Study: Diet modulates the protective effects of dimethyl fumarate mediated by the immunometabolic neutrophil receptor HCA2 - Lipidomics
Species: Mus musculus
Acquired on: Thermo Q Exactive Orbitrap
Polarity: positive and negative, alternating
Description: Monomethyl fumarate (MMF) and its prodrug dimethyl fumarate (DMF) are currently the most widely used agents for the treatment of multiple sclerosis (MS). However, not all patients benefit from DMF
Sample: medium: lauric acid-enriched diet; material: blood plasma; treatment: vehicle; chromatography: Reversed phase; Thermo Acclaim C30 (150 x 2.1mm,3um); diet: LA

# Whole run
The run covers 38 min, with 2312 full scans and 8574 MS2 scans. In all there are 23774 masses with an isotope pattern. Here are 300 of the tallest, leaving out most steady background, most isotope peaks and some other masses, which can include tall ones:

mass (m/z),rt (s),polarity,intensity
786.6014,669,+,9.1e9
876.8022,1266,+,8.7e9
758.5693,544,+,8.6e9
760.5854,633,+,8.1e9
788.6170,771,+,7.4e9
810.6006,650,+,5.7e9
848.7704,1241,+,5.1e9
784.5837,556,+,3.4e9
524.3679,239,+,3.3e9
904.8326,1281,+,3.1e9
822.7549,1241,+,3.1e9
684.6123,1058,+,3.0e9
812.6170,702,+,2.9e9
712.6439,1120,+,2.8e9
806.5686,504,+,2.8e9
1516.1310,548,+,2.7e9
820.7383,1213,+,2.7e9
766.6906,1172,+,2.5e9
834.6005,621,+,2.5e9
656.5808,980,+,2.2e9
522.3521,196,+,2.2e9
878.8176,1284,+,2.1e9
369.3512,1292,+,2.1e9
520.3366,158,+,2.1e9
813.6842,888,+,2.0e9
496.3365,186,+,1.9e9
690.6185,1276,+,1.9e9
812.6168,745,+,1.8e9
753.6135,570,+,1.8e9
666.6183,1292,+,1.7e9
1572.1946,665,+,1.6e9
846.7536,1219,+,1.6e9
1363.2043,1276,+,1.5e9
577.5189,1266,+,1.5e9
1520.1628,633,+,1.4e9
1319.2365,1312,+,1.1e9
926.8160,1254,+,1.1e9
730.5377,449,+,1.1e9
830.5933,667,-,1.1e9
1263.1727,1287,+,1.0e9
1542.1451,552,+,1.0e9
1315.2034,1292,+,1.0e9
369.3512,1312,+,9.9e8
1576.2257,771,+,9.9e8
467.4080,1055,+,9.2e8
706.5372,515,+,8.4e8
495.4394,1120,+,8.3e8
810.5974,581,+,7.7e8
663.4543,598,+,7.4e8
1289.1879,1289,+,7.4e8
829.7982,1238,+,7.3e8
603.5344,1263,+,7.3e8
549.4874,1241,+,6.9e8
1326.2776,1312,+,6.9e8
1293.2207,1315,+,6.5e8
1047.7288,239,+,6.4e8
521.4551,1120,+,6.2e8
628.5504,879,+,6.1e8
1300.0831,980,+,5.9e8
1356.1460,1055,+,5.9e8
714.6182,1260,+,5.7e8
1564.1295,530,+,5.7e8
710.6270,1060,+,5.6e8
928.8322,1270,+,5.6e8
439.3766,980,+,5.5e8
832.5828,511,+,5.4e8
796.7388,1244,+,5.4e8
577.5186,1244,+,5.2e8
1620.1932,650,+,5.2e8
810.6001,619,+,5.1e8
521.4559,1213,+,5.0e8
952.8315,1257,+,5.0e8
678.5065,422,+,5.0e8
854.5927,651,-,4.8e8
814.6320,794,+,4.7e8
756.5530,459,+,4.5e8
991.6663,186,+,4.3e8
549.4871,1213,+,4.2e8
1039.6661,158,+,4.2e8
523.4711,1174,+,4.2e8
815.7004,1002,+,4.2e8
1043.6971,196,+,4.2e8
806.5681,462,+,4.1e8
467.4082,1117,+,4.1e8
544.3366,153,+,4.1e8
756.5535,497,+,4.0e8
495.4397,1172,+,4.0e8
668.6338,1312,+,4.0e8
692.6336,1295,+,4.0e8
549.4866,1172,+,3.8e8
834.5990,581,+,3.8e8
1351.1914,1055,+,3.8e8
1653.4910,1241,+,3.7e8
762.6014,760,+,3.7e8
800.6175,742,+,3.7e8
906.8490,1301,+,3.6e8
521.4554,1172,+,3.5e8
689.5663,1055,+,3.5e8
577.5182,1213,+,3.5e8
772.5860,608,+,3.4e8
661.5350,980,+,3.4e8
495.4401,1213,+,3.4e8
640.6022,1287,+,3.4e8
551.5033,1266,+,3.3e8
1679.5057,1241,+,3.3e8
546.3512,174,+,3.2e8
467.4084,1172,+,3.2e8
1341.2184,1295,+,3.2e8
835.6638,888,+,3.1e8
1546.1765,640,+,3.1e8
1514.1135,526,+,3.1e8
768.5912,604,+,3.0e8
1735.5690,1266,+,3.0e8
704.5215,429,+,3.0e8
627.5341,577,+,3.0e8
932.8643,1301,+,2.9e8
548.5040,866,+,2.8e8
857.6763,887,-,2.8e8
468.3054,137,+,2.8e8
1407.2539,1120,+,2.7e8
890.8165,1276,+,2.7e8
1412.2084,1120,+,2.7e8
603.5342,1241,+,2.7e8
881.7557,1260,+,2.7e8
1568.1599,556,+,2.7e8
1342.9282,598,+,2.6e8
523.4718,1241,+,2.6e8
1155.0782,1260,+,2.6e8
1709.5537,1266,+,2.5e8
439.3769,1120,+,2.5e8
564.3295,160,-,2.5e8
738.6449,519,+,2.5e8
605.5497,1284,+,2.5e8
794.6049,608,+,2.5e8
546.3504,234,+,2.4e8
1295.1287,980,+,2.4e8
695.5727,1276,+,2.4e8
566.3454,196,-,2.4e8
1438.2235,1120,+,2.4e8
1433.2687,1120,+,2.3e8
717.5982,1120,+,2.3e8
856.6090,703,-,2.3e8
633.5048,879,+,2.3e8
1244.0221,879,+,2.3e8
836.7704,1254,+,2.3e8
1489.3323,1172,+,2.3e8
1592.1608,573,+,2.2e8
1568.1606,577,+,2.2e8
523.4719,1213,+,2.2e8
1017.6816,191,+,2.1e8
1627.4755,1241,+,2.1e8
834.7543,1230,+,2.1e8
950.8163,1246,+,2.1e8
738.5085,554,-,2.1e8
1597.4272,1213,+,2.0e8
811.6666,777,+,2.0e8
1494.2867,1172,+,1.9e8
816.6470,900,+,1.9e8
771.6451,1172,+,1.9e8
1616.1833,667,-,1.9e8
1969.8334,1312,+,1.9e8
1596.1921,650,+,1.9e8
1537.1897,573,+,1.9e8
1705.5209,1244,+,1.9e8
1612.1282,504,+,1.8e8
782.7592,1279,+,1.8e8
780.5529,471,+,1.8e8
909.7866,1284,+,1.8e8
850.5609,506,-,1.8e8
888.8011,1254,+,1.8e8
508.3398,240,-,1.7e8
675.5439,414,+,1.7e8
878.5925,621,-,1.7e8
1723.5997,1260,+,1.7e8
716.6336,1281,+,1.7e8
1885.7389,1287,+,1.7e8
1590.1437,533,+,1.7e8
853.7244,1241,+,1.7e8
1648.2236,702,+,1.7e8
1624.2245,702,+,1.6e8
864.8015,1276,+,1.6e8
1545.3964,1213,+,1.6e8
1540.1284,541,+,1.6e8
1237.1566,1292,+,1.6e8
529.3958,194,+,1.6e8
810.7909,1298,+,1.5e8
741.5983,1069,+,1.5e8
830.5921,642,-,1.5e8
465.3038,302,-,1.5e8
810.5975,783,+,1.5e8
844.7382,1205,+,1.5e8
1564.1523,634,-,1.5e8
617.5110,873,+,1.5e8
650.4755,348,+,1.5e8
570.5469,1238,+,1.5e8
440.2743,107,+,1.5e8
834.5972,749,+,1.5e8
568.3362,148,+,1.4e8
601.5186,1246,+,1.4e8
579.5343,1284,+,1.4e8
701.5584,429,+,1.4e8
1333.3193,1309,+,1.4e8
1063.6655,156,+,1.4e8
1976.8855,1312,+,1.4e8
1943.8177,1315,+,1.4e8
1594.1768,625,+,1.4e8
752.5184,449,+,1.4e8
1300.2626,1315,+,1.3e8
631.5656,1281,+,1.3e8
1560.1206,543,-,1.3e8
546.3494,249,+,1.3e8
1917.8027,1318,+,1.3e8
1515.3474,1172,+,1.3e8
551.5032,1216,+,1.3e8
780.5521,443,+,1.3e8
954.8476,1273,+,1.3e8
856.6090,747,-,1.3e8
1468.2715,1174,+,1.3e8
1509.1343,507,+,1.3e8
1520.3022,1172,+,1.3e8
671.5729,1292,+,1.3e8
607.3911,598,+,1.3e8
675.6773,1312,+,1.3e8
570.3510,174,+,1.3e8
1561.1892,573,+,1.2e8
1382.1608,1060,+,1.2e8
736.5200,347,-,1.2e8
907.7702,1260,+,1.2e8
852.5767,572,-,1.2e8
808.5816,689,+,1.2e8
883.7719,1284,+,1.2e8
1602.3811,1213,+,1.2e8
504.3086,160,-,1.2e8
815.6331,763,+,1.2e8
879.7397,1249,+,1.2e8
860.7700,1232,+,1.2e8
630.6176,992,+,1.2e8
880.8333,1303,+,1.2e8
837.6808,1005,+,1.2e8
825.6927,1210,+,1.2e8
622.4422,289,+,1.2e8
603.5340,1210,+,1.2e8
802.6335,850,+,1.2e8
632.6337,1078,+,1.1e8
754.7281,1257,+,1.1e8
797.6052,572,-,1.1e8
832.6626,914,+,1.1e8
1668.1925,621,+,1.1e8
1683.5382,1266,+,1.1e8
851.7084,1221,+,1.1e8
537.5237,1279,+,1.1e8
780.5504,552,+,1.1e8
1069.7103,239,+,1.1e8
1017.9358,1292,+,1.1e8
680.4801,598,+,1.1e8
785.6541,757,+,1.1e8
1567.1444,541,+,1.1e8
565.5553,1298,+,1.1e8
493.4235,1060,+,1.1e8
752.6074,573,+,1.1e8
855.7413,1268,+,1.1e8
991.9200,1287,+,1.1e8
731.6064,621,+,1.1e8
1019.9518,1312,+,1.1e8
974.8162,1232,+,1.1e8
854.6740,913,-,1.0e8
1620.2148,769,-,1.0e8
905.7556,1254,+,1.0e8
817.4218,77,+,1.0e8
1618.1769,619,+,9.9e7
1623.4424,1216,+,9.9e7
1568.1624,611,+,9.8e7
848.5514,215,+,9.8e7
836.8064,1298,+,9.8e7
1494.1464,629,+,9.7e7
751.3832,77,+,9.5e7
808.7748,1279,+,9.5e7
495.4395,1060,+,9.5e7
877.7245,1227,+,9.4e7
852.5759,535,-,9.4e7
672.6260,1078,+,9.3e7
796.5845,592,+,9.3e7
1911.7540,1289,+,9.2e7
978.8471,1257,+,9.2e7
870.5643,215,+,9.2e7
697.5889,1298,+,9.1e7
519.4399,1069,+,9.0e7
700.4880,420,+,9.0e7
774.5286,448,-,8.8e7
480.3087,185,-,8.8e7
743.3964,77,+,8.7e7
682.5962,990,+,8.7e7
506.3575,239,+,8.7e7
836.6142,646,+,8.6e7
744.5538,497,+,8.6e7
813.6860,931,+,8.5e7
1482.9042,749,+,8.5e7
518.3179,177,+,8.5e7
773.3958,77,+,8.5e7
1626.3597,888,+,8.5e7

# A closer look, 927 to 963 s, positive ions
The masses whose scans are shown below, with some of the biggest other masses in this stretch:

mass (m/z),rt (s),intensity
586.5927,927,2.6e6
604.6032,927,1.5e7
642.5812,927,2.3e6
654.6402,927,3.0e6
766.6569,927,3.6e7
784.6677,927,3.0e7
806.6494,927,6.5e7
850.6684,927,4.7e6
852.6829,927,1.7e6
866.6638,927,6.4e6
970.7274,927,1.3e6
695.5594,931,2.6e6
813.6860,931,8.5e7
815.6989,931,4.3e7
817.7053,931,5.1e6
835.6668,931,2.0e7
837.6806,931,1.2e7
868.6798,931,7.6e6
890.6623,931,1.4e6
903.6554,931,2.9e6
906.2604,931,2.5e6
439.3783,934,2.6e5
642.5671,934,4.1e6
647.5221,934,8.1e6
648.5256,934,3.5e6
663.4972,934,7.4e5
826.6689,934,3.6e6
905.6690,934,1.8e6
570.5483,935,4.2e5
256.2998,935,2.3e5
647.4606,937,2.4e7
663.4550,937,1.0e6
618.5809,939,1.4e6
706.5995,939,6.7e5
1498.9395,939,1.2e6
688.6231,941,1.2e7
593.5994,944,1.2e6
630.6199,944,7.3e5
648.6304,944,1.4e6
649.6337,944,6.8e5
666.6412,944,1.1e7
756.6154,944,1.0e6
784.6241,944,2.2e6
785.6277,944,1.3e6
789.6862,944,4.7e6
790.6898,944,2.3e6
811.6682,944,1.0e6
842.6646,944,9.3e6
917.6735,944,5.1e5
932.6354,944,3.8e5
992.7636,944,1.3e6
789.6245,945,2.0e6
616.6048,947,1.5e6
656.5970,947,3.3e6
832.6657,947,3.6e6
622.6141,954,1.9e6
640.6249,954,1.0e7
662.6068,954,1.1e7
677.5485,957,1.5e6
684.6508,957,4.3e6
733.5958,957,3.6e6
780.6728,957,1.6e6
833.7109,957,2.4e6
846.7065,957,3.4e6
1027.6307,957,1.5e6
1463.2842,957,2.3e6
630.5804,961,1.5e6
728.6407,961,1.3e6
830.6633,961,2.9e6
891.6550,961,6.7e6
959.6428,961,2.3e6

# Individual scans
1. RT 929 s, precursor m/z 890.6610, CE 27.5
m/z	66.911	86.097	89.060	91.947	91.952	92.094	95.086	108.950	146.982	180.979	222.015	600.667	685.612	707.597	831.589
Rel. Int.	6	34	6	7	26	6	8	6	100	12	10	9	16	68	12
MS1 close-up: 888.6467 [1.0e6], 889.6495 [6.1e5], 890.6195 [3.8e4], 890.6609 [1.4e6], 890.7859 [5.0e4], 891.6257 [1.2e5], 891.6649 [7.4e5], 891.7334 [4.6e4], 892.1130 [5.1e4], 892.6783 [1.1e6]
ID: C50H94NNaO8P+; most likely C50H94NO8P as [M+Na]+. No structure assigned. Class: Glycerophospholipids.
Peak assignments: m/z 86.097 C5H12N+ | m/z 95.086 C7H11+ | m/z 146.982 C2H5NaO4P+ | m/z 222.015 C4H10NNaO6P+ | m/z 831.589 C47H85NaO8P+

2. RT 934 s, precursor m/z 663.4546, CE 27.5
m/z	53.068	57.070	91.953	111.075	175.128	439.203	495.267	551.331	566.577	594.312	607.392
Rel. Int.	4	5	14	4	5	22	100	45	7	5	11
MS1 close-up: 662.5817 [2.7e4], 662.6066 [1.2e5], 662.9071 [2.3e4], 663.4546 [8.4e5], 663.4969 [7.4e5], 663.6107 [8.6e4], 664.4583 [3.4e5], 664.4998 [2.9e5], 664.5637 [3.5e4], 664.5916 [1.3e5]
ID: Likely Tris(2,4-di-tert-butylphenyl)phosphate, CC(C)(C)c1ccc(OP(=O)(Oc2ccc(C(C)(C)C)cc2C(C)(C)C)Oc2ccc(C(C)(C)C)cc2C(C)(C)C)c(C(C)(C)C)c1 or a close isomer (C42H63O4P, [M+H]+).
Possible structures for C42H63O4P [M+H]+ (probability): Tris(2,4-di-tert-butylphenyl)phosphate, CC(C)(C)c1ccc(OP(=O)(Oc2ccc(C(C)(C)C)cc2C(C)(C)C)Oc2ccc(C(C)(C)C)cc2C(C)(C)C)c(C(C)(C)C)c1 0.48 | tris(3,5-ditert-butylphenyl) phosphate, CC(C)(C)c1cc(OP(=O)(Oc2cc(C(C)(C)C)cc(C(C)(C)C)c2)Oc2cc(C(C)(C)C)cc(C(C)(C)C)c2)cc(C(C)(C)C)c1 0.04 | none of these 0.48
Peak assignments: m/z 57.070 C4H9+ | m/z 439.203 C26H32O4P+ | m/z 495.267 C30H40O4P+ | m/z 551.331 C34H48O4P+ | m/z 607.392 C38H56O4P+

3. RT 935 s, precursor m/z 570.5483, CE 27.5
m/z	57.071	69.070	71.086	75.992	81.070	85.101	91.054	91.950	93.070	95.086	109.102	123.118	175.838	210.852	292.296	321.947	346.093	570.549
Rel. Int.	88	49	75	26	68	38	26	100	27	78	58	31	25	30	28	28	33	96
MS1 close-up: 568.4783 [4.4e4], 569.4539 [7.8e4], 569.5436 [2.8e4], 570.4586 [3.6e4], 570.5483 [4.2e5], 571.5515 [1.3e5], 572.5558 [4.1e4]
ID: Low-mass fragments fit 123.118 C9H15+, 109.102 C8H13+, 95.086 C7H11+, 93.070 C7H9+, 91.054 C7H7+, 85.101 C6H13+, 81.070 C6H9+, 71.086 C5H11+, 69.070 C5H9+, 57.071 C4H9+. Often a marker: 91.054 (benzyl or tropylium); isomers are possible. Formula: undetermined. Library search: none.

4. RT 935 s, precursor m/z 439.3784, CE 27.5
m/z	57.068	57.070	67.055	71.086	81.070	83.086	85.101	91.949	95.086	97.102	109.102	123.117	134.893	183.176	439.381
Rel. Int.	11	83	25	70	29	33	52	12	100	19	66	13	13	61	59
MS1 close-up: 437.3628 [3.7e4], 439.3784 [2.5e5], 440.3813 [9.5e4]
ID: Composition C27H51O4+; not identified further. Class: Glycerolipids.
Peak assignments: m/z 57.070 C4H9+ | m/z 67.055 C5H7+ | m/z 71.086 C5H11+ | m/z 81.070 C6H9+ | m/z 83.086 C6H11+ | m/z 85.101 C6H13+ | m/z 95.086 C7H11+ | m/z 97.102 C7H13+ | m/z 109.102 C8H13+ | m/z 123.117 C9H15+ | m/z 183.176 C12H23O+ | m/z 439.381 C27H51O4+ (precursor)

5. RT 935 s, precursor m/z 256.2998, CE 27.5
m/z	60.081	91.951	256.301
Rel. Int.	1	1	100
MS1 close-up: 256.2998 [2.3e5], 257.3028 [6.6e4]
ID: Composition C17H38N+; not identified further.

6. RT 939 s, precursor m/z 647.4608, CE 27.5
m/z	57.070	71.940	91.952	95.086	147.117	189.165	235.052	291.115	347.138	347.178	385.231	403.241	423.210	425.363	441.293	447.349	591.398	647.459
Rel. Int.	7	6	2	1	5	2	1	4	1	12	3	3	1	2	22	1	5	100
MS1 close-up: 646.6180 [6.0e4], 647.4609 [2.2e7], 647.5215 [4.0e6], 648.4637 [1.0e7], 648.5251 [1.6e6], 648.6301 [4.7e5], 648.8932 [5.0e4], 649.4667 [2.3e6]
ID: Tentatively Irgafos 168, CC(C)(C)c1ccc(OP(Oc2ccc(C(C)(C)C)cc2C(C)(C)C)Oc2ccc(C(C)(C)C)cc2C(C)(C)C)c(C(C)(C)C)c1 (C42H63O3P, [M+H]+). Class: Benzene and substituted derivatives.
Possible structures for C42H63O3P [M+H]+ (probability): Irgafos 168, CC(C)(C)c1ccc(OP(Oc2ccc(C(C)(C)C)cc2C(C)(C)C)Oc2ccc(C(C)(C)C)cc2C(C)(C)C)c(C(C)(C)C)c1 0.59 | tris(3,5-ditert-butylphenyl) phosphite, CC(C)(C)c1cc(OP(Oc2cc(C(C)(C)C)cc(C(C)(C)C)c2)Oc2cc(C(C)(C)C)cc(C(C)(C)C)c2)cc(C(C)(C)C)c1 0.07 | none of these 0.34
Peak assignments: m/z 57.070 C4H9+ | m/z 95.086 C7H11+ | m/z 147.117 C11H15+ | m/z 189.165 C14H21+ | m/z 291.115 C16H20O3P+ | m/z 403.241 C24H36O3P+ | m/z 423.210 C26H32O3P+ | m/z 591.398 C38H56O3P+ | m/z 647.459 C42H64O3P+ (precursor)

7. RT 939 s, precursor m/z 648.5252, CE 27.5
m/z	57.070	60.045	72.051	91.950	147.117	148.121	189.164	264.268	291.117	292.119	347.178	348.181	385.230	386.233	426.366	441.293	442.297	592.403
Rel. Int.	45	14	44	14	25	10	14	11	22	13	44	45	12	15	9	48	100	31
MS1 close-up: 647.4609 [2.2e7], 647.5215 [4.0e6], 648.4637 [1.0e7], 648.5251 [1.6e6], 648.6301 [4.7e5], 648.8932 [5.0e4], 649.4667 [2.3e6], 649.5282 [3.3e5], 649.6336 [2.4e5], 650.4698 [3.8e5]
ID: Low-mass fragments fit 147.117 C11H15+, 60.045 C2H6NO+, 57.070 C4H9+. Formula: undetermined. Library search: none. The spectrum may be mixed.

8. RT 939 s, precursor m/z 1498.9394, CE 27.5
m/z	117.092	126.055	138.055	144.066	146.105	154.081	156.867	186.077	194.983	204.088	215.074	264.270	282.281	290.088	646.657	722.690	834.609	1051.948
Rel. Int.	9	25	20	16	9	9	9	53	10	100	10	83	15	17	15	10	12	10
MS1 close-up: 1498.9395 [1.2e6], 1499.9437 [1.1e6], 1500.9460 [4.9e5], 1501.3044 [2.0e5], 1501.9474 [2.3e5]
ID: Low-mass fragments fit 144.066 C6H10NO3+, 117.092 C6H13O2+. Formula: undetermined. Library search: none.

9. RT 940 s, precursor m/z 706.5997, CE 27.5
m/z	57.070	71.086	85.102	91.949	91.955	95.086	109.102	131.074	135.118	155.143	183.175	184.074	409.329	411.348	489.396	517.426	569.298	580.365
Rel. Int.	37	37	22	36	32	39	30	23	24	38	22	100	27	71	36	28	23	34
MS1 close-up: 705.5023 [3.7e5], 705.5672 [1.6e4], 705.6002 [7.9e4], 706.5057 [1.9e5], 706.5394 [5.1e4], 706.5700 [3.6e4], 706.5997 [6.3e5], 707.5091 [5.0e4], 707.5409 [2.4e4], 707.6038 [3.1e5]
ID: Level 4: C43H80NO6+.
Peak assignments: m/z 57.070 C4H9+ | m/z 71.086 C5H11+ | m/z 85.102 C6H13+ | m/z 95.086 C7H11+ | m/z 109.102 C8H13+ | m/z 135.118 C10H15+ | m/z 155.143 C10H19O+ | m/z 183.175 C12H23O+ | m/z 411.348 C25H47O4+ | m/z 489.396 C31H53O4+ | m/z 517.426 C33H57O4+

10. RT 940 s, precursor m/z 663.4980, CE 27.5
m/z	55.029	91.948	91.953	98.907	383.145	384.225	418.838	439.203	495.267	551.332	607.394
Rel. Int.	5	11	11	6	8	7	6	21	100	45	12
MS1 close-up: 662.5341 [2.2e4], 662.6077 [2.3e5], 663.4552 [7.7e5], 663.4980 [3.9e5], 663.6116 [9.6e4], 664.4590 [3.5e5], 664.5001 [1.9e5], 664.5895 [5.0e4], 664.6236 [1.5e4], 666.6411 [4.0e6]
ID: Ion formula probably C38H72KO6+. This ion alone may not settle the call. Some main peaks are unassigned, so the spectrum may be mixed. The spectrum may be mixed.

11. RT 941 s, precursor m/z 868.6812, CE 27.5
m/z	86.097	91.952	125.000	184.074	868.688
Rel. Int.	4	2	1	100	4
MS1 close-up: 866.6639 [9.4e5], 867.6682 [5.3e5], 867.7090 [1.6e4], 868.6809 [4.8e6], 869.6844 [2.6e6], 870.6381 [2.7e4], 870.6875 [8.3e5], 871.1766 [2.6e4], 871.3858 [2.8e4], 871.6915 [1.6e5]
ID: This mass peaks at the same time as that of scan 1, and the two masses fit one molecule, C50H94NO8P, as [M+Na]+ there and [M+H]+ here. So this ion is probably C50H95NO8P+.
Peak assignments: m/z 86.097 C5H12N+ | m/z 184.074 C5H15NO4P+ | m/z 868.688 C50H95NO8P+ (precursor)

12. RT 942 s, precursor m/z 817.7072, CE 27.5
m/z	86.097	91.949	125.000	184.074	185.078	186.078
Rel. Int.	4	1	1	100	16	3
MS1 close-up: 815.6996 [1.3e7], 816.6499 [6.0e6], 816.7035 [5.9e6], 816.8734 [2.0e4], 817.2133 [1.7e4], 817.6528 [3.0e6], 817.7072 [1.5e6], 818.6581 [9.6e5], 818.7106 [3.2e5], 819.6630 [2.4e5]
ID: C47H98N2O6P+; most likely C47H97N2O6P as [M+H]+. No structure assigned. Class: Sphingolipids. The spectrum may be mixed.
Peak assignments: m/z 184.074 C5H15NO4P+

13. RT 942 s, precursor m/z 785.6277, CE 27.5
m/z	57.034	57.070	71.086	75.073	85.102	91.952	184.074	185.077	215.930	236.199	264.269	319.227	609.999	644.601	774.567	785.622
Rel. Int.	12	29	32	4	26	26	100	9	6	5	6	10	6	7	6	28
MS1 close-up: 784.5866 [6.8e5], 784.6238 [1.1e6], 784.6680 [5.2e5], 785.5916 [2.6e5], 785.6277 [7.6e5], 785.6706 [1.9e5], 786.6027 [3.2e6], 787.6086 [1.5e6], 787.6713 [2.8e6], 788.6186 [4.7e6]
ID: Low-mass fragments fit 85.102 C6H13+, 71.086 C5H11+, 57.070 C4H9+, 57.034 C3H5O+. Formula: undetermined. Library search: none.

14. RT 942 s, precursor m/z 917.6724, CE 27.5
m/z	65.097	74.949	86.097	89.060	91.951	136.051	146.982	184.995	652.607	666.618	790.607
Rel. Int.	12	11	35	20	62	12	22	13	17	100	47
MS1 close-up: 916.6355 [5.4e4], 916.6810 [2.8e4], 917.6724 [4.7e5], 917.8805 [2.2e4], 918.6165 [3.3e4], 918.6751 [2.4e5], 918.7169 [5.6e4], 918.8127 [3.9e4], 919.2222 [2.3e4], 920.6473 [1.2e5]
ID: Low-mass fragments fit 89.060 C4H9O2+, 86.097 C5H12N+. Often a marker: 89.060 (polyethylene glycol unit), 86.097 (leucine or isoleucine immonium); isomers are possible. Formula: undetermined. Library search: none.

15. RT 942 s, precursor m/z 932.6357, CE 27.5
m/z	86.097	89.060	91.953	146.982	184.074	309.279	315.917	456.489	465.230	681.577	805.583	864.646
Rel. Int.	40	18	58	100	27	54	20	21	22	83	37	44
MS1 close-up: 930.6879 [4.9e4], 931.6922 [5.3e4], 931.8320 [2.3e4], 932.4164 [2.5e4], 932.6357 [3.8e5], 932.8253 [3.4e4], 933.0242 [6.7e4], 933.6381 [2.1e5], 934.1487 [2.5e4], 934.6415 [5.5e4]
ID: Low-mass fragments fit 89.060 C4H9O2+, 86.097 C5H12N+. Often a marker: 89.060 (polyethylene glycol unit); isomers are possible. Formula: undetermined. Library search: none.

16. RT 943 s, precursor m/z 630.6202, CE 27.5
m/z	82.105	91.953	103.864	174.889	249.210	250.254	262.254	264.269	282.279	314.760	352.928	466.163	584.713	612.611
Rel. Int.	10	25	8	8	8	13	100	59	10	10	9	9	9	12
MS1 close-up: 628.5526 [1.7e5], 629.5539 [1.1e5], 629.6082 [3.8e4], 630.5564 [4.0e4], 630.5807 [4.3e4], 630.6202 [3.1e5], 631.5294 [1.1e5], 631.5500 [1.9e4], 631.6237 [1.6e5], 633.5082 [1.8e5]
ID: Composition C42H80NO2+; not identified further.
Peak assignments: m/z 250.254 C17H32N+ | m/z 262.254 C18H32N+ | m/z 264.269 C18H34N+ | m/z 282.279 C18H36NO+ | m/z 612.611 C42H78NO+

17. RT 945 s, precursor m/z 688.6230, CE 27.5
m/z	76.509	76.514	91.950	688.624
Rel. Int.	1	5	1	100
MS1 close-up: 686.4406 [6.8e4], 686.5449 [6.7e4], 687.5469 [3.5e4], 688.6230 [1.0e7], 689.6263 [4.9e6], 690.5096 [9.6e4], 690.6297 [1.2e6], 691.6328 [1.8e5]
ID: Composition C42H83NNaO4+; not identified further. This ion alone may not settle the call.

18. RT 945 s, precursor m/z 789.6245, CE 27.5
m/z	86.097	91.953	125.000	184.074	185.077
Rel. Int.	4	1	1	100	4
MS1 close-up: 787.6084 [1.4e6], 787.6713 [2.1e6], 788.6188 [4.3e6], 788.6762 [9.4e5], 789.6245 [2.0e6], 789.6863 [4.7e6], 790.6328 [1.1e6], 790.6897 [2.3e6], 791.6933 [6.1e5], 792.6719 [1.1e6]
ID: Tentatively the lipid PC 36:1 (C44H86NO8P, [M+H]+). The selected precursor is its M+1 isotope peak. The spectrum may be mixed.

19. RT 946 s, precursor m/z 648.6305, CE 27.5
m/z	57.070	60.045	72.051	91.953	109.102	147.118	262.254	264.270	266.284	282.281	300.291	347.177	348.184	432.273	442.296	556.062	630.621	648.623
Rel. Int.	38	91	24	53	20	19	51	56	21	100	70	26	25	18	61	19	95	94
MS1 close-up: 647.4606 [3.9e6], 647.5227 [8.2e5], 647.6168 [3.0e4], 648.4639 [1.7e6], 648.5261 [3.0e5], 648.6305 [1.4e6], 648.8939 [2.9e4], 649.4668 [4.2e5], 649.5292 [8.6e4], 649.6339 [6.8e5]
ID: C42H82NO3+; most likely C42H83NO4 as [M+H-H2O]+. No structure assigned. The spectrum may be mixed.
Peak assignments: m/z 57.070 C4H9+ | m/z 60.045 C2H6NO+ | m/z 109.102 C8H13+ | m/z 147.118 C11H15+ | m/z 262.254 C18H32N+ | m/z 264.270 C18H34N+ | m/z 266.284 C18H36N+ | m/z 282.281 C18H36NO+ | m/z 300.291 C18H38NO2+ | m/z 630.621 C42H80NO2+ | m/z 648.623 C42H82NO3+ (precursor)

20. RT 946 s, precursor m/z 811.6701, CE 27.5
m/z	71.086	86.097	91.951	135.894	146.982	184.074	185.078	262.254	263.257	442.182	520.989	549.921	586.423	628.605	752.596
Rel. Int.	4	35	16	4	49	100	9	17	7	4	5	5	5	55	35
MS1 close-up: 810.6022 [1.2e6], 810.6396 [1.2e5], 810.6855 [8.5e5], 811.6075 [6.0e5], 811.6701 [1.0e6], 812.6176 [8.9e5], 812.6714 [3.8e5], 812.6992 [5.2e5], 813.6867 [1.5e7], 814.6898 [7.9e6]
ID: Ion formula probably C45H93N2NaO6P+. This ion alone may not settle the call.
Peak assignments: m/z 71.086 C5H11+ | m/z 86.097 C5H12N+ | m/z 146.982 C2H5NaO4P+ | m/z 586.423 C30H62NNaO6P+ | m/z 752.596 C42H84NNaO6P+

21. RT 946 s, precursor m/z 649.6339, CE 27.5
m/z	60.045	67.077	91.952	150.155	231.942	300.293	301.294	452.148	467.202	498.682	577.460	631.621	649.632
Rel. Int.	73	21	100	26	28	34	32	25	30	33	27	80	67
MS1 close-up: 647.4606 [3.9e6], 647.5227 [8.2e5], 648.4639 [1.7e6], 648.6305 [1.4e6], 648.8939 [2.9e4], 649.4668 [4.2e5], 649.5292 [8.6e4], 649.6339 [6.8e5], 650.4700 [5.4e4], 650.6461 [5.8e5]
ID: Ion formula probably C42H82NO3+. The selected precursor is its M+1 isotope peak.

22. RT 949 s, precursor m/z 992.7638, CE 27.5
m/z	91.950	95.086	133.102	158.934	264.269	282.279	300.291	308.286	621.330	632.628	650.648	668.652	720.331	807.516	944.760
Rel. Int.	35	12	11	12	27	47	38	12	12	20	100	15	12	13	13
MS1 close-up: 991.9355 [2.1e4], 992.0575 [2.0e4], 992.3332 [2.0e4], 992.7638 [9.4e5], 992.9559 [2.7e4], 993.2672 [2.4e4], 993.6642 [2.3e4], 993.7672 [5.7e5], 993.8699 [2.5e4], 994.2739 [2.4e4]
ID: C54H106NO14+; most likely C54H105NO14 as [M+H]+. No structure assigned. Class: Sphingolipids. This scan alone may not settle the call.
Peak assignments: m/z 95.086 C7H11+ | m/z 133.102 C10H13+ | m/z 264.269 C18H34N+ | m/z 282.279 C18H36NO+ | m/z 300.291 C18H38NO2+ | m/z 650.648 C42H84NO3+ | m/z 668.652 C42H86NO4+

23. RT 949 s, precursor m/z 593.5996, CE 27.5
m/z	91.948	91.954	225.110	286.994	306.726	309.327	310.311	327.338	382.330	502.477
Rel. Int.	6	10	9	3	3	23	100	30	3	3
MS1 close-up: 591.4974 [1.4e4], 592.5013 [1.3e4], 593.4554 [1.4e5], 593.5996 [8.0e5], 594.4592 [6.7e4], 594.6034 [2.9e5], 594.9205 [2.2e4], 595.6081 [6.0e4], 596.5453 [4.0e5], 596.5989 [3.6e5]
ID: Likely CCCCCCCCCCCCCCCCCC(=O)NCCNC(=O)CCCCCCCCCCCCCCCCC or a close isomer (C38H76N2O2, [M+H]+). Class: Fatty Acyls.
Peak assignments: m/z 309.327 C20H41N2+ | m/z 310.311 C20H40NO+ | m/z 327.338 C20H43N2O+

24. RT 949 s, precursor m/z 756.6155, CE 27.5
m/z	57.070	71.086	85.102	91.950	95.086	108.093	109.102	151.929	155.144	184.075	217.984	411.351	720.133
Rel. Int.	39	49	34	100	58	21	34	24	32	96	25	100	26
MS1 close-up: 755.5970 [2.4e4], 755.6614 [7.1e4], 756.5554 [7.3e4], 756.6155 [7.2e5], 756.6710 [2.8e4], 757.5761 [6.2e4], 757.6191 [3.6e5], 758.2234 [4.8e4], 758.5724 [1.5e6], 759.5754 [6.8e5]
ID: Low-mass fragments fit 109.102 C8H13+, 95.086 C7H11+, 85.102 C6H13+, 71.086 C5H11+, 57.070 C4H9+. Formula: undetermined. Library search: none.

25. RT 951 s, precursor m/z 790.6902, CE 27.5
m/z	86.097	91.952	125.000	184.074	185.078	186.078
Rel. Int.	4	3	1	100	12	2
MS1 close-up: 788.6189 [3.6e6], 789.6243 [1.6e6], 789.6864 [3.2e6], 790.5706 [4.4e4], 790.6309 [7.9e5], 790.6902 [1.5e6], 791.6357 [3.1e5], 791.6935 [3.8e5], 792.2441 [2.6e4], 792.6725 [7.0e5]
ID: Lipid SM 40:0;O2 (C45H93N2O6P, [M+H]+); chains and positions are not fixed. The selected precursor is its M+1 isotope peak.

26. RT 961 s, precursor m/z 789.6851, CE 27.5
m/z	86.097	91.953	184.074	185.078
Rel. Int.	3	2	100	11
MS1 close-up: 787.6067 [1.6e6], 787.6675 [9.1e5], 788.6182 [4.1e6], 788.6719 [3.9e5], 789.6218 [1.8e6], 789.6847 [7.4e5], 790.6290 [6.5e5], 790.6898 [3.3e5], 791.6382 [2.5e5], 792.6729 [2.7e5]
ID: C45H94N2O6P+; most likely C45H93N2O6P as [M+H]+. No structure assigned. Class: Sphingolipids.
Peak assignments: m/z 184.074 C5H15NO4P+

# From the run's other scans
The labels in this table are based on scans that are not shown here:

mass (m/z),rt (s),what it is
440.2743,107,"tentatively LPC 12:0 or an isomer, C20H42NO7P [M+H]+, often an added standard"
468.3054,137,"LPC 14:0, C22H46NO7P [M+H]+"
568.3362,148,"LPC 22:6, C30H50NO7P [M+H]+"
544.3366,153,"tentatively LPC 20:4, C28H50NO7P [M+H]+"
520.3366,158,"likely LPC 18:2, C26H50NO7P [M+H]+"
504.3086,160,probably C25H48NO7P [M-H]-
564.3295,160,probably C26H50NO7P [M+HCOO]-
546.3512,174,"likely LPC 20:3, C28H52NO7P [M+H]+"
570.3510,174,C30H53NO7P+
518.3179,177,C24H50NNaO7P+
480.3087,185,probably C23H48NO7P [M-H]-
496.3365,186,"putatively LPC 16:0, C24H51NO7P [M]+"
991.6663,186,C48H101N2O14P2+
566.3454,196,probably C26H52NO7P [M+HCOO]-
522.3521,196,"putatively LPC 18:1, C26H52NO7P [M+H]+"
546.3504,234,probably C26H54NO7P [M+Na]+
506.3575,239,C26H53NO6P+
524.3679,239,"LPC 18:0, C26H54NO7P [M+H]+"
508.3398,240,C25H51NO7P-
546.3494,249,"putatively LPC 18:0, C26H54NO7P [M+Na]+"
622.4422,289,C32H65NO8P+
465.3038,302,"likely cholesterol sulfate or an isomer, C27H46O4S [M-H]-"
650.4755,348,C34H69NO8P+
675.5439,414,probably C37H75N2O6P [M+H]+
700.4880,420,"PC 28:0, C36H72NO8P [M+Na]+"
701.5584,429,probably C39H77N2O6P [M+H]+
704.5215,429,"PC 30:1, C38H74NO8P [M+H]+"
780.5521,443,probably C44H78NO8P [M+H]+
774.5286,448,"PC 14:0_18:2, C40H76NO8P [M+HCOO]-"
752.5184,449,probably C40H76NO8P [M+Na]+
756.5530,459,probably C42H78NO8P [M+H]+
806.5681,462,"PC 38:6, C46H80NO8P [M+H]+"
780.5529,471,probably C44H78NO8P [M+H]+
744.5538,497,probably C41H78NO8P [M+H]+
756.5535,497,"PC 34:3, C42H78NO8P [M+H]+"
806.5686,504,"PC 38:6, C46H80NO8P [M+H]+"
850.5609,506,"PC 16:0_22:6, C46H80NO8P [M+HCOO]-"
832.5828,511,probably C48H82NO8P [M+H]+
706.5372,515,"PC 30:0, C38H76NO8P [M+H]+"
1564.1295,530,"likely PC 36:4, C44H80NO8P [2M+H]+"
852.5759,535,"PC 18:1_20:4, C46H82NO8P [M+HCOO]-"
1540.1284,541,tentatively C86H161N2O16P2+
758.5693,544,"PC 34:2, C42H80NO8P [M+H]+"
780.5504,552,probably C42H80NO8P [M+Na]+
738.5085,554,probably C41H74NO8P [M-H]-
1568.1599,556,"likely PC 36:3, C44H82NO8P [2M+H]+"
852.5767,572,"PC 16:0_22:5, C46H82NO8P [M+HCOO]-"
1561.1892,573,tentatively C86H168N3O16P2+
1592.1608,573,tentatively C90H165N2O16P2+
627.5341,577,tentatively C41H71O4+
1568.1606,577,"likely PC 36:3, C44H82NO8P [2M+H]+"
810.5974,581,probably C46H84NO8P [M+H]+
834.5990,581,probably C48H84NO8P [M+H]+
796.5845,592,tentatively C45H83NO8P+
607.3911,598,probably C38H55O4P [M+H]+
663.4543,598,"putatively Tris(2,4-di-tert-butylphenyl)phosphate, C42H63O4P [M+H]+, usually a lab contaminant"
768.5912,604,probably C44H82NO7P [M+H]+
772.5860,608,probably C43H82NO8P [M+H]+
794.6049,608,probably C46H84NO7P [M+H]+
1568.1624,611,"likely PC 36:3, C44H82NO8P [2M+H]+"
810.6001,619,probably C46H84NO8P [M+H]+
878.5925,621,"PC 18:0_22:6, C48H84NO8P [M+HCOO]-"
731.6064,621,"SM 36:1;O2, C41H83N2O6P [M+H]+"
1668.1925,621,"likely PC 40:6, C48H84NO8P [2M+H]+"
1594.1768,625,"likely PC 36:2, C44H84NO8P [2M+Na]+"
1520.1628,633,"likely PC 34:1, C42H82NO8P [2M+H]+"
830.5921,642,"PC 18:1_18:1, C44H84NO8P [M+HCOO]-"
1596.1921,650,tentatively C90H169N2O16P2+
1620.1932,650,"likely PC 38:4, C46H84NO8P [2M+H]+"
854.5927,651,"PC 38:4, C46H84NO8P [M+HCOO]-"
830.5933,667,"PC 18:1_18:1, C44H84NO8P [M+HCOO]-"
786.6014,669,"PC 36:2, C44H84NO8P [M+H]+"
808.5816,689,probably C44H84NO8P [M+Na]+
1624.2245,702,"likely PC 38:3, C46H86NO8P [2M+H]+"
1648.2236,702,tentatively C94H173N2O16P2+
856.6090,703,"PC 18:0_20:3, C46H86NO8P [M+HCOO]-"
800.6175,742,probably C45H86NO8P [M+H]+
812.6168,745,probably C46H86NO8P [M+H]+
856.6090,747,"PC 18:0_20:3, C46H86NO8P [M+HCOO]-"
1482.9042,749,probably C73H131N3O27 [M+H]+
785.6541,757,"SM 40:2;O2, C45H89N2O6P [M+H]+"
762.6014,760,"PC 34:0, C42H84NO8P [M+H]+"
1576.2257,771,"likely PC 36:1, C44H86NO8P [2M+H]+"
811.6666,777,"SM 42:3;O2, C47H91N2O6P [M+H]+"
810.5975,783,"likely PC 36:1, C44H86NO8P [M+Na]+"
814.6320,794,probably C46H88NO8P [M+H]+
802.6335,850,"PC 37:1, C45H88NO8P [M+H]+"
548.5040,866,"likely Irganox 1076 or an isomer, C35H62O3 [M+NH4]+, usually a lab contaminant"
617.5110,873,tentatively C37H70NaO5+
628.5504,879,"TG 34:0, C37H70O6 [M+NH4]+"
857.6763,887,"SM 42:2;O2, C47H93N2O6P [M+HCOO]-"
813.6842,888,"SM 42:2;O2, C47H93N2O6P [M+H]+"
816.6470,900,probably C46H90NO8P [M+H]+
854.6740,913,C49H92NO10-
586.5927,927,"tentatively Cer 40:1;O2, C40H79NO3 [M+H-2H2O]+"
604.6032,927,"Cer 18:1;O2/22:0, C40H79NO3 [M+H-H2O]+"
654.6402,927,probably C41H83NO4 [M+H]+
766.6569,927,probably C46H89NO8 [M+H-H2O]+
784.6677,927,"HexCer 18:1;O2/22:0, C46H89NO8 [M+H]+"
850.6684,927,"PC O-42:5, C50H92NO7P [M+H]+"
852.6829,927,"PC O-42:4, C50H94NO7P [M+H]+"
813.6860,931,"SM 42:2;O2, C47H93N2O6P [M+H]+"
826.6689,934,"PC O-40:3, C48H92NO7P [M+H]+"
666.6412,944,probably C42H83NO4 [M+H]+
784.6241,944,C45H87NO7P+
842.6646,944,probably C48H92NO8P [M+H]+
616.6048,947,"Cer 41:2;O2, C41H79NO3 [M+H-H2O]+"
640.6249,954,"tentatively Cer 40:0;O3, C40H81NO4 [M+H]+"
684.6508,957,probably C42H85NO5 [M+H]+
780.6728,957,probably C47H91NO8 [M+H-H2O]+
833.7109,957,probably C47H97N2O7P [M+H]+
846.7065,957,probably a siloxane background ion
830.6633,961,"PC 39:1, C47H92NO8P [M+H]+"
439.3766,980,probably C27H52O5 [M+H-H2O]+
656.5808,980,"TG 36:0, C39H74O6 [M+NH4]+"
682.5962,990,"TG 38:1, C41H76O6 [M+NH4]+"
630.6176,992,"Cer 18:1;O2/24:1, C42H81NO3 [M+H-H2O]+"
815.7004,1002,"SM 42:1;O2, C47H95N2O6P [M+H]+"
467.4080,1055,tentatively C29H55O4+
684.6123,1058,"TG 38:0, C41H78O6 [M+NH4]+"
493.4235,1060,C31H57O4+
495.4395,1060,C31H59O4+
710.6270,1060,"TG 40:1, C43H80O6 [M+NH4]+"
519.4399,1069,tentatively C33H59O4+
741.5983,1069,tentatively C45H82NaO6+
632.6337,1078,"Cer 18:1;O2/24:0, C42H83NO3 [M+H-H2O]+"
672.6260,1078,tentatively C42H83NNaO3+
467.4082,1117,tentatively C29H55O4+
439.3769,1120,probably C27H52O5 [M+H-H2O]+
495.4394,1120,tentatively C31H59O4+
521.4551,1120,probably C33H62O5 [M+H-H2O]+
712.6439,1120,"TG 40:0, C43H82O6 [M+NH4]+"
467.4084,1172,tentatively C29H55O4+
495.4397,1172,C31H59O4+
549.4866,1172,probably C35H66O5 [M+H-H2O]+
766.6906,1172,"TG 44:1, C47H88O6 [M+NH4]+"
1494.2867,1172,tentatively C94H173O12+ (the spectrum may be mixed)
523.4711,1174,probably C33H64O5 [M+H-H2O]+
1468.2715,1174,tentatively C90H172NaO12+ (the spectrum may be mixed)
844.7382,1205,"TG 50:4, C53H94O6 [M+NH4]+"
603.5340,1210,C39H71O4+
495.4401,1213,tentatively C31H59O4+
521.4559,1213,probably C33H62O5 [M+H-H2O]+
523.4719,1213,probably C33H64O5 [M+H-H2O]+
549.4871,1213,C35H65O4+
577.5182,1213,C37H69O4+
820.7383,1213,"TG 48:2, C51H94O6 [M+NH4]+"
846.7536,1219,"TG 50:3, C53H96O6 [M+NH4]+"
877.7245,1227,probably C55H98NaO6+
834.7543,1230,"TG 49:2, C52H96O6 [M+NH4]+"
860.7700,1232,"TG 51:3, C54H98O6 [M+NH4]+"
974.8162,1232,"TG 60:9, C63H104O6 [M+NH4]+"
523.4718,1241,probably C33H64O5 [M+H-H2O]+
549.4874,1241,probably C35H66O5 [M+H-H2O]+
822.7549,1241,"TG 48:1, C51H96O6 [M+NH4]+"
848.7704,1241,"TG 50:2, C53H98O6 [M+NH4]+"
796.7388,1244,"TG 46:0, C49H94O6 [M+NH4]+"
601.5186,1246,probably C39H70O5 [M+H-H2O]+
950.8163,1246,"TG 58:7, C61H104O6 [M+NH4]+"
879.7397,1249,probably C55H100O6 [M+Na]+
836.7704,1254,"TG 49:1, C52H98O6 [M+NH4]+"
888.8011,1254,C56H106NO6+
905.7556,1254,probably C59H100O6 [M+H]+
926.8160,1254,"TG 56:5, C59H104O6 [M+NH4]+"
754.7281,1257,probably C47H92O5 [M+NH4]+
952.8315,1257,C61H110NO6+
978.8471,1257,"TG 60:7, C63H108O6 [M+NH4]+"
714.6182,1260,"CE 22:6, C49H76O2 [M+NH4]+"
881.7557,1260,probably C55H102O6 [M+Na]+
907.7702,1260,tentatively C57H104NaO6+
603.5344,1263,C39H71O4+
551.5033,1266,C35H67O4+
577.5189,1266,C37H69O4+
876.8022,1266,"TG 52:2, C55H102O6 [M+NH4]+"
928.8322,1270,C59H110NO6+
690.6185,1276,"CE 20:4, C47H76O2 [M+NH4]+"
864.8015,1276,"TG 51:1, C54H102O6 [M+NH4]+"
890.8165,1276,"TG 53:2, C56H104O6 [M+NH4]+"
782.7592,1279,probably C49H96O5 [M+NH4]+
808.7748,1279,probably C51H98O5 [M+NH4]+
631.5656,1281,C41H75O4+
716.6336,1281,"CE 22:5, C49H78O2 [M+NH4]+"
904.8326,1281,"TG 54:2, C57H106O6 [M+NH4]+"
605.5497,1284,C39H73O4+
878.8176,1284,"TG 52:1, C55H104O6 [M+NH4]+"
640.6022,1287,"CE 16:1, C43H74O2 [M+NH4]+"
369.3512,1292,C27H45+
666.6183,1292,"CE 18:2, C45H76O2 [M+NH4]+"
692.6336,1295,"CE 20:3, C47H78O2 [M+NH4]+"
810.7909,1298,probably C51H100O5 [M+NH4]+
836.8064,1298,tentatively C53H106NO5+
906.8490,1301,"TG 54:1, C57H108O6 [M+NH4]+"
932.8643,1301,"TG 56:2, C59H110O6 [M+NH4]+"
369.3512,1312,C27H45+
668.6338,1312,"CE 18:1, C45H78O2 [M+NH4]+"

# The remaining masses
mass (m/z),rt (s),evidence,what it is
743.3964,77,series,"likely a PEG-type polymer or detergent, in a series with steps of C2H4O"
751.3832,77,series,"likely a PEG-type polymer or detergent, in a series with steps of C2H4O"
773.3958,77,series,"likely a PEG-type polymer or detergent, in a series with steps of C2H4O"
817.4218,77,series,"likely a PEG-type polymer or detergent, in a series with steps of C2H4O"
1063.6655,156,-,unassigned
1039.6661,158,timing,probably [2M+H]+ of the molecule that gives 520.3366 (likely LPC 18:2)
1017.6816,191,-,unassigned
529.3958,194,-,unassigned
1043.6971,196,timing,probably [2M+H]+ of the molecule that gives 522.3521 (putatively LPC 18:1)
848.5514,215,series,"likely a PEG-type polymer or detergent, in a series with steps of C2H4O"
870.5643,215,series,"likely a PEG-type polymer or detergent, in a series with steps of C2H4O"
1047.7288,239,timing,probably [2M+H]+ of the molecule that gives 524.3679 (LPC 18:0)
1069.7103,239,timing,probably [2M+Na]+ of the molecule that gives 524.3679 (LPC 18:0)
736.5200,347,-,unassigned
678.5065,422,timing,probably [M+H]+ of the molecule that gives 700.4880 (PC 28:0)
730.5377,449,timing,probably [M+H]+ of the molecule that gives 752.5184 (C40H76NO8P)
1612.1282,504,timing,probably [2M+H]+ of the molecule that gives 806.5686 (PC 38:6)
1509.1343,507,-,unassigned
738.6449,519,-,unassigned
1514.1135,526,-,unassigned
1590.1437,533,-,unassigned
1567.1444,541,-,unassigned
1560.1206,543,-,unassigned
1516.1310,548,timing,probably [2M+H]+ of the molecule that gives 758.5693 (PC 34:2)
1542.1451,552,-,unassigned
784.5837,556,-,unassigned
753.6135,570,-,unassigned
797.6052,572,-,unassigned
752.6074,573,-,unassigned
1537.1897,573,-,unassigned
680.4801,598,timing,"probably [M+NH4]+ of the molecule that gives 663.4543 (putatively Tris(2,4-di-tert-butylphenyl)phosphate), usually a lab contaminant"
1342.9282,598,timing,"probably [2M+NH4]+ of the molecule that gives 663.4543 (putatively Tris(2,4-di-tert-butylphenyl)phosphate), usually a lab contaminant"
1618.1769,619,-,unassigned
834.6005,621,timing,probably [M+H]+ of the molecule that gives 1668.1925 (likely PC 40:6)
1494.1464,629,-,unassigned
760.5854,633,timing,probably [M+H]+ of the molecule that gives 1520.1628 (likely PC 34:1)
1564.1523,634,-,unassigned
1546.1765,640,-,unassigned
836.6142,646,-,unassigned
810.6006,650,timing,probably [M+H]+ of the molecule that gives 1620.1932 (likely PC 38:4)
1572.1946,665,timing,probably [2M+H]+ of the molecule that gives 786.6014 (PC 36:2)
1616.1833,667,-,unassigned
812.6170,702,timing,probably [M+H]+ of the molecule that gives 1624.2245 (likely PC 38:3)
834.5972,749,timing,probably [M+Na]+ of the molecule that gives 812.6168 (C46H86NO8P)
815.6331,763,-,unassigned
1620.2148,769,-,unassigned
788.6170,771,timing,probably [M+H]+ of the molecule that gives 1576.2257 (likely PC 36:1)
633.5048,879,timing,probably [M+Na]+ of the molecule that gives 628.5504 (TG 34:0)
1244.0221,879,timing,probably [2M+Na]+ of the molecule that gives 628.5504 (TG 34:0)
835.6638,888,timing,probably [M+Na]+ of the molecule that gives 813.6842 (SM 42:2;O2)
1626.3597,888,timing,probably [2M+H]+ of the molecule that gives 813.6842 (SM 42:2;O2)
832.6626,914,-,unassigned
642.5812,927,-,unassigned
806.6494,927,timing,probably [M+Na]+ of the molecule that gives 784.6677 (HexCer 18:1;O2/22:0)
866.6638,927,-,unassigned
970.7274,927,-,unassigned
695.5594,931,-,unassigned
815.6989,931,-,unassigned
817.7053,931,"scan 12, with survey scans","probably an isotope peak of 815.6989, and not the ion that its scan alone suggests"
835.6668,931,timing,probably [M+Na]+ of the molecule that gives 813.6860 (SM 42:2;O2)
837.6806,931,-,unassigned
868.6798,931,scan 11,probably C50H94NO8P [M+H]+
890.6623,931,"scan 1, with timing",probably [M+Na]+ of the molecule that gives 868.6798 (C50H94NO8P)
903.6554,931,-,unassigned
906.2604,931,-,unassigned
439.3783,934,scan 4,C27H51O4+
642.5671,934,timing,probably [M+NH4]+ of the molecule that gives 663.4972 (tentatively C38H72O6)
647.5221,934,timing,probably [M+Na]+ of the molecule that gives 663.4972 (tentatively C38H72O6)
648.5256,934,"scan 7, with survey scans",probably an isotope peak of 647.5221
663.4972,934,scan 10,"tentatively C38H72KO6+ (the spectrum may be mixed), which with 647.5221 and 642.5671 fits [M+K]+ of C38H72O6"
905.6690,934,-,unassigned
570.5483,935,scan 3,unassigned
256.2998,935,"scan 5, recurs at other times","probably C17H38N+ (perhaps background, or a peak's tail)"
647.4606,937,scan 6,"tentatively Irgafos 168, C42H63O3P [M+H]+, usually a lab contaminant"
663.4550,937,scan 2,"likely Tris(2,4-di-tert-butylphenyl)phosphate or an isomer, C42H63O4P [M+H]+, usually a lab contaminant"
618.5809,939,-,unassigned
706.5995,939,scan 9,C43H80NO6+
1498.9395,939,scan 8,unassigned
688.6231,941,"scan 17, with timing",probably [M+Na]+ of the molecule that gives 666.6412 (C42H83NO4)
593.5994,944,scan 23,"likely CCCCCCCCCCCCCCCCCC(=O)NCCNC(=O)CCCCCCCCCCCCCCCCC or an isomer, C38H76N2O2 [M+H]+, usually a lab contaminant"
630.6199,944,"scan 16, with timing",probably [M+H-2H2O]+ of the molecule that gives 666.6412 (C42H83NO4)
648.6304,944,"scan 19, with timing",probably [M+H-H2O]+ of the molecule that gives 666.6412 (C42H83NO4)
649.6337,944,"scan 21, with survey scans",probably an isotope peak of 648.6304
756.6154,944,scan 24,unassigned
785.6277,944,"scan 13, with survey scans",probably an isotope peak of 784.6241
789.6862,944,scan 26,probably C45H93N2O6P [M+H]+
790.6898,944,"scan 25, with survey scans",probably an isotope peak of 789.6862
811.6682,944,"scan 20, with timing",probably [M+Na]+ of the molecule that gives 789.6862 (C45H93N2O6P)
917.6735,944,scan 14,unassigned
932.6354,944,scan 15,unassigned
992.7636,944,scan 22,probably C54H105NO14 [M+H]+
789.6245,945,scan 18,perhaps an isotope peak of C44H87NO8P+
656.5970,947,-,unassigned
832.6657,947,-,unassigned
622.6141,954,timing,probably [M+H-H2O]+ of the molecule that gives 640.6249 (tentatively Cer 40:0;O3)
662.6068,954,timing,probably [M+Na]+ of the molecule that gives 640.6249 (tentatively Cer 40:0;O3)
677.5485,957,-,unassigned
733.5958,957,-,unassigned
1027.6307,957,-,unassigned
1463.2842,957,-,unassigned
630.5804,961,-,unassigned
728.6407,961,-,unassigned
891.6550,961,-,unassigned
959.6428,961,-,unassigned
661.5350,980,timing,probably [M+Na]+ of the molecule that gives 656.5808 (TG 36:0)
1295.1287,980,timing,probably [2M+NH4]+ of the molecule that gives 656.5808 (TG 36:0)
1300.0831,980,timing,probably [2M+Na]+ of the molecule that gives 656.5808 (TG 36:0)
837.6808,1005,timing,probably [M+Na]+ of the molecule that gives 815.7004 (SM 42:1;O2)
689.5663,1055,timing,probably [M+Na]+ of the molecule that gives 684.6123 (TG 38:0)
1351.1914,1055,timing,probably [2M+NH4]+ of the molecule that gives 684.6123 (TG 38:0)
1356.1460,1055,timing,probably [2M+Na]+ of the molecule that gives 684.6123 (TG 38:0)
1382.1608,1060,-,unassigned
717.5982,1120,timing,probably [M+Na]+ of the molecule that gives 712.6439 (TG 40:0)
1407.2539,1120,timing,probably [2M+NH4]+ of the molecule that gives 712.6439 (TG 40:0)
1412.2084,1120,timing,probably [2M+Na]+ of the molecule that gives 712.6439 (TG 40:0)
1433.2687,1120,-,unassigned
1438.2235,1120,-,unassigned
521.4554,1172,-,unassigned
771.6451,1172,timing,probably [M+Na]+ of the molecule that gives 766.6906 (TG 44:1)
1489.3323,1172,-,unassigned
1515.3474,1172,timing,probably [2M+NH4]+ of the molecule that gives 766.6906 (TG 44:1)
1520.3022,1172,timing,probably [2M+Na]+ of the molecule that gives 766.6906 (TG 44:1)
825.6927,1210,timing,probably [M+Na]+ of the molecule that gives 820.7383 (TG 48:2)
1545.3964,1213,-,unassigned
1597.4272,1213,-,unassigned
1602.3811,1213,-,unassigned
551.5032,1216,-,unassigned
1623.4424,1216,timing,probably [2M+NH4]+ of the molecule that gives 820.7383 (TG 48:2)
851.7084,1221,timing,probably [M+Na]+ of the molecule that gives 846.7536 (TG 50:3)
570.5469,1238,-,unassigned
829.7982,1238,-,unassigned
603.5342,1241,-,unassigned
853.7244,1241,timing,probably [M+Na]+ of the molecule that gives 848.7704 (TG 50:2)
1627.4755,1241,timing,probably [2M+NH4]+ of the molecule that gives 822.7549 (TG 48:1)
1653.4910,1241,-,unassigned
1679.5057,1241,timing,probably [2M+NH4]+ of the molecule that gives 848.7704 (TG 50:2)
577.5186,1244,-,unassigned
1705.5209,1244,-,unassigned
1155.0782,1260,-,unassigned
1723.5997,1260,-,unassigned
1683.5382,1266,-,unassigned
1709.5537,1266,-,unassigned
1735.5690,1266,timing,probably [2M+NH4]+ of the molecule that gives 876.8022 (TG 52:2)
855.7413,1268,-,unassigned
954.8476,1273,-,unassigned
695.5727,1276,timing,probably [M+Na]+ of the molecule that gives 690.6185 (CE 20:4)
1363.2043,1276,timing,probably [2M+NH4]+ of the molecule that gives 690.6185 (CE 20:4)
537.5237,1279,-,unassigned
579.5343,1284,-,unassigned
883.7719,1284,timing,probably [M+Na]+ of the molecule that gives 878.8176 (TG 52:1)
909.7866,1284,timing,probably [M+Na]+ of the molecule that gives 904.8326 (TG 54:2)
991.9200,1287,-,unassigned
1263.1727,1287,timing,probably [2M+NH4]+ of the molecule that gives 640.6022 (CE 16:1)
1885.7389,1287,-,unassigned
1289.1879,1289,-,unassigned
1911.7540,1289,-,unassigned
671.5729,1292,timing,probably [M+Na]+ of the molecule that gives 666.6183 (CE 18:2)
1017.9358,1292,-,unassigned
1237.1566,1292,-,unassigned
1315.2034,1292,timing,probably [2M+NH4]+ of the molecule that gives 666.6183 (CE 18:2)
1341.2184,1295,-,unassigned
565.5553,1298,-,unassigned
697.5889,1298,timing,probably [M+Na]+ of the molecule that gives 692.6336 (CE 20:3)
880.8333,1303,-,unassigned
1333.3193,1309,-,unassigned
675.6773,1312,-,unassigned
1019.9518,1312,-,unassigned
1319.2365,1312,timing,probably [2M+NH4]+ of the molecule that gives 668.6338 (CE 18:1)
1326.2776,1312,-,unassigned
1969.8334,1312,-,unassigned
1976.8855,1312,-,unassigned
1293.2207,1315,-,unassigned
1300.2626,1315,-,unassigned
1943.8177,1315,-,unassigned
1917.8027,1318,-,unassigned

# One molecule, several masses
- At 158 s, 2 masses probably come from one molecule, likely LPC 18:2 (C26H50NO7P): 520.3366 [M+H]+ and 1039.6661 [2M+H]+.
- At 196 s, 2 masses probably come from one molecule, putatively LPC 18:1 (C26H52NO7P): 522.3521 [M+H]+ and 1043.6971 [2M+H]+.
- At 239 s, 3 masses probably come from one molecule, LPC 18:0 (C26H54NO7P): 524.3679 [M+H]+, 1047.7288 [2M+H]+ and 1069.7103 [2M+Na]+.
- At 420 s, 2 masses probably come from one molecule, PC 28:0 (C36H72NO8P): 700.4880 [M+Na]+ and 678.5065 [M+H]+.
- At 449 s, 2 masses probably come from one molecule, C40H76NO8P: 752.5184 [M+Na]+ and 730.5377 [M+H]+.
- At 504 s, 2 masses probably come from one molecule, PC 38:6 (C46H80NO8P): 806.5686 [M+H]+ and 1612.1282 [2M+H]+.
- At 544 s, 2 masses probably come from one molecule, PC 34:2 (C42H80NO8P): 758.5693 [M+H]+ and 1516.1310 [2M+H]+.
- At 598 s, 3 masses probably come from one molecule, putatively Tris(2,4-di-tert-butylphenyl)phosphate (C42H63O4P), usually a lab contaminant: 663.4543 [M+H]+, 680.4801 [M+NH4]+ and 1342.9282 [2M+NH4]+.
- At 621 s, 2 masses probably come from one molecule, likely PC 40:6 (C48H84NO8P): 1668.1925 [2M+H]+ and 834.6005 [M+H]+.
- At 633 s, 2 masses probably come from one molecule, likely PC 34:1 (C42H82NO8P): 1520.1628 [2M+H]+ and 760.5854 [M+H]+.
- At 650 s, 2 masses probably come from one molecule, likely PC 38:4 (C46H84NO8P): 1620.1932 [2M+H]+ and 810.6006 [M+H]+.
- At 669 s, 2 masses probably come from one molecule, PC 36:2 (C44H84NO8P): 786.6014 [M+H]+ and 1572.1946 [2M+H]+.
- At 702 s, 2 masses probably come from one molecule, likely PC 38:3 (C46H86NO8P): 1624.2245 [2M+H]+ and 812.6170 [M+H]+.
- At 745 s, 2 masses probably come from one molecule, C46H86NO8P: 812.6168 [M+H]+ and 834.5972 [M+Na]+.
- At 771 s, 2 masses probably come from one molecule, likely PC 36:1 (C44H86NO8P): 1576.2257 [2M+H]+ and 788.6170 [M+H]+.
- At 879 s, 3 masses probably come from one molecule, TG 34:0 (C37H70O6): 628.5504 [M+NH4]+, 633.5048 [M+Na]+ and 1244.0221 [2M+Na]+.
- At 888 s, 3 masses probably come from one molecule, SM 42:2;O2 (C47H93N2O6P): 813.6842 [M+H]+, 835.6638 [M+Na]+ and 1626.3597 [2M+H]+.
- At 927 s, 2 masses probably come from one molecule, HexCer 18:1;O2/22:0 (C46H89NO8): 784.6677 [M+H]+ and 806.6494 [M+Na]+.
- At 931 s, 2 masses probably come from one molecule, SM 42:2;O2 (C47H93N2O6P): 813.6860 [M+H]+ and 835.6668 [M+Na]+.
- At 931 s, 2 masses probably come from one molecule, C50H94NO8P: 868.6798 [M+H]+ and 890.6623 [M+Na]+.
- At 934 s, 3 masses probably come from one molecule, C38H72O6: 663.4972 [M+K]+, 647.5221 [M+Na]+ and 642.5671 [M+NH4]+.
- At 944 s, 2 masses probably come from one molecule, C45H93N2O6P: 789.6862 [M+H]+ and 811.6682 [M+Na]+.
- At 944 s, 4 masses probably come from one molecule, C42H83NO4: 666.6412 [M+H]+, 688.6231 [M+Na]+, 648.6304 [M+H-H2O]+ and 630.6199 [M+H-2H2O]+.
- At 954 s, 3 masses probably come from one molecule, tentatively Cer 40:0;O3 (C40H81NO4): 640.6249 [M+H]+, 662.6068 [M+Na]+ and 622.6141 [M+H-H2O]+.
- At 980 s, 4 masses probably come from one molecule, TG 36:0 (C39H74O6): 656.5808 [M+NH4]+, 661.5350 [M+Na]+, 1300.0831 [2M+Na]+ and 1295.1287 [2M+NH4]+.
- At 1002 s, 2 masses probably come from one molecule, SM 42:1;O2 (C47H95N2O6P): 815.7004 [M+H]+ and 837.6808 [M+Na]+.
- At 1058 s, 4 masses probably come from one molecule, TG 38:0 (C41H78O6): 684.6123 [M+NH4]+, 689.5663 [M+Na]+, 1356.1460 [2M+Na]+ and 1351.1914 [2M+NH4]+.
- At 1120 s, 4 masses probably come from one molecule, TG 40:0 (C43H82O6): 712.6439 [M+NH4]+, 717.5982 [M+Na]+, 1412.2084 [2M+Na]+ and 1407.2539 [2M+NH4]+.
- At 1172 s, 4 masses probably come from one molecule, TG 44:1 (C47H88O6): 766.6906 [M+NH4]+, 771.6451 [M+Na]+, 1520.3022 [2M+Na]+ and 1515.3474 [2M+NH4]+.
- At 1213 s, 3 masses probably come from one molecule, TG 48:2 (C51H94O6): 820.7383 [M+NH4]+, 825.6927 [M+Na]+ and 1623.4424 [2M+NH4]+.
- At 1219 s, 2 masses probably come from one molecule, TG 50:3 (C53H96O6): 846.7536 [M+NH4]+ and 851.7084 [M+Na]+.
- At 1241 s, 3 masses probably come from one molecule, TG 50:2 (C53H98O6): 848.7704 [M+NH4]+, 853.7244 [M+Na]+ and 1679.5057 [2M+NH4]+.
- At 1241 s, 2 masses probably come from one molecule, TG 48:1 (C51H96O6): 822.7549 [M+NH4]+ and 1627.4755 [2M+NH4]+.
- At 1266 s, 2 masses probably come from one molecule, TG 52:2 (C55H102O6): 876.8022 [M+NH4]+ and 1735.5690 [2M+NH4]+.
- At 1276 s, 3 masses probably come from one molecule, CE 20:4 (C47H76O2): 690.6185 [M+NH4]+, 695.5727 [M+Na]+ and 1363.2043 [2M+NH4]+.
- At 1281 s, 2 masses probably come from one molecule, TG 54:2 (C57H106O6): 904.8326 [M+NH4]+ and 909.7866 [M+Na]+.
- At 1284 s, 2 masses probably come from one molecule, TG 52:1 (C55H104O6): 878.8176 [M+NH4]+ and 883.7719 [M+Na]+.
- At 1287 s, 2 masses probably come from one molecule, CE 16:1 (C43H74O2): 640.6022 [M+NH4]+ and 1263.1727 [2M+NH4]+.
- At 1292 s, 3 masses probably come from one molecule, CE 18:2 (C45H76O2): 666.6183 [M+NH4]+, 671.5729 [M+Na]+ and 1315.2034 [2M+NH4]+.
- At 1295 s, 2 masses probably come from one molecule, CE 20:3 (C47H78O2): 692.6336 [M+NH4]+ and 697.5889 [M+Na]+.
- At 1312 s, 2 masses probably come from one molecule, CE 18:1 (C45H78O2): 668.6338 [M+NH4]+ and 1319.2365 [2M+NH4]+.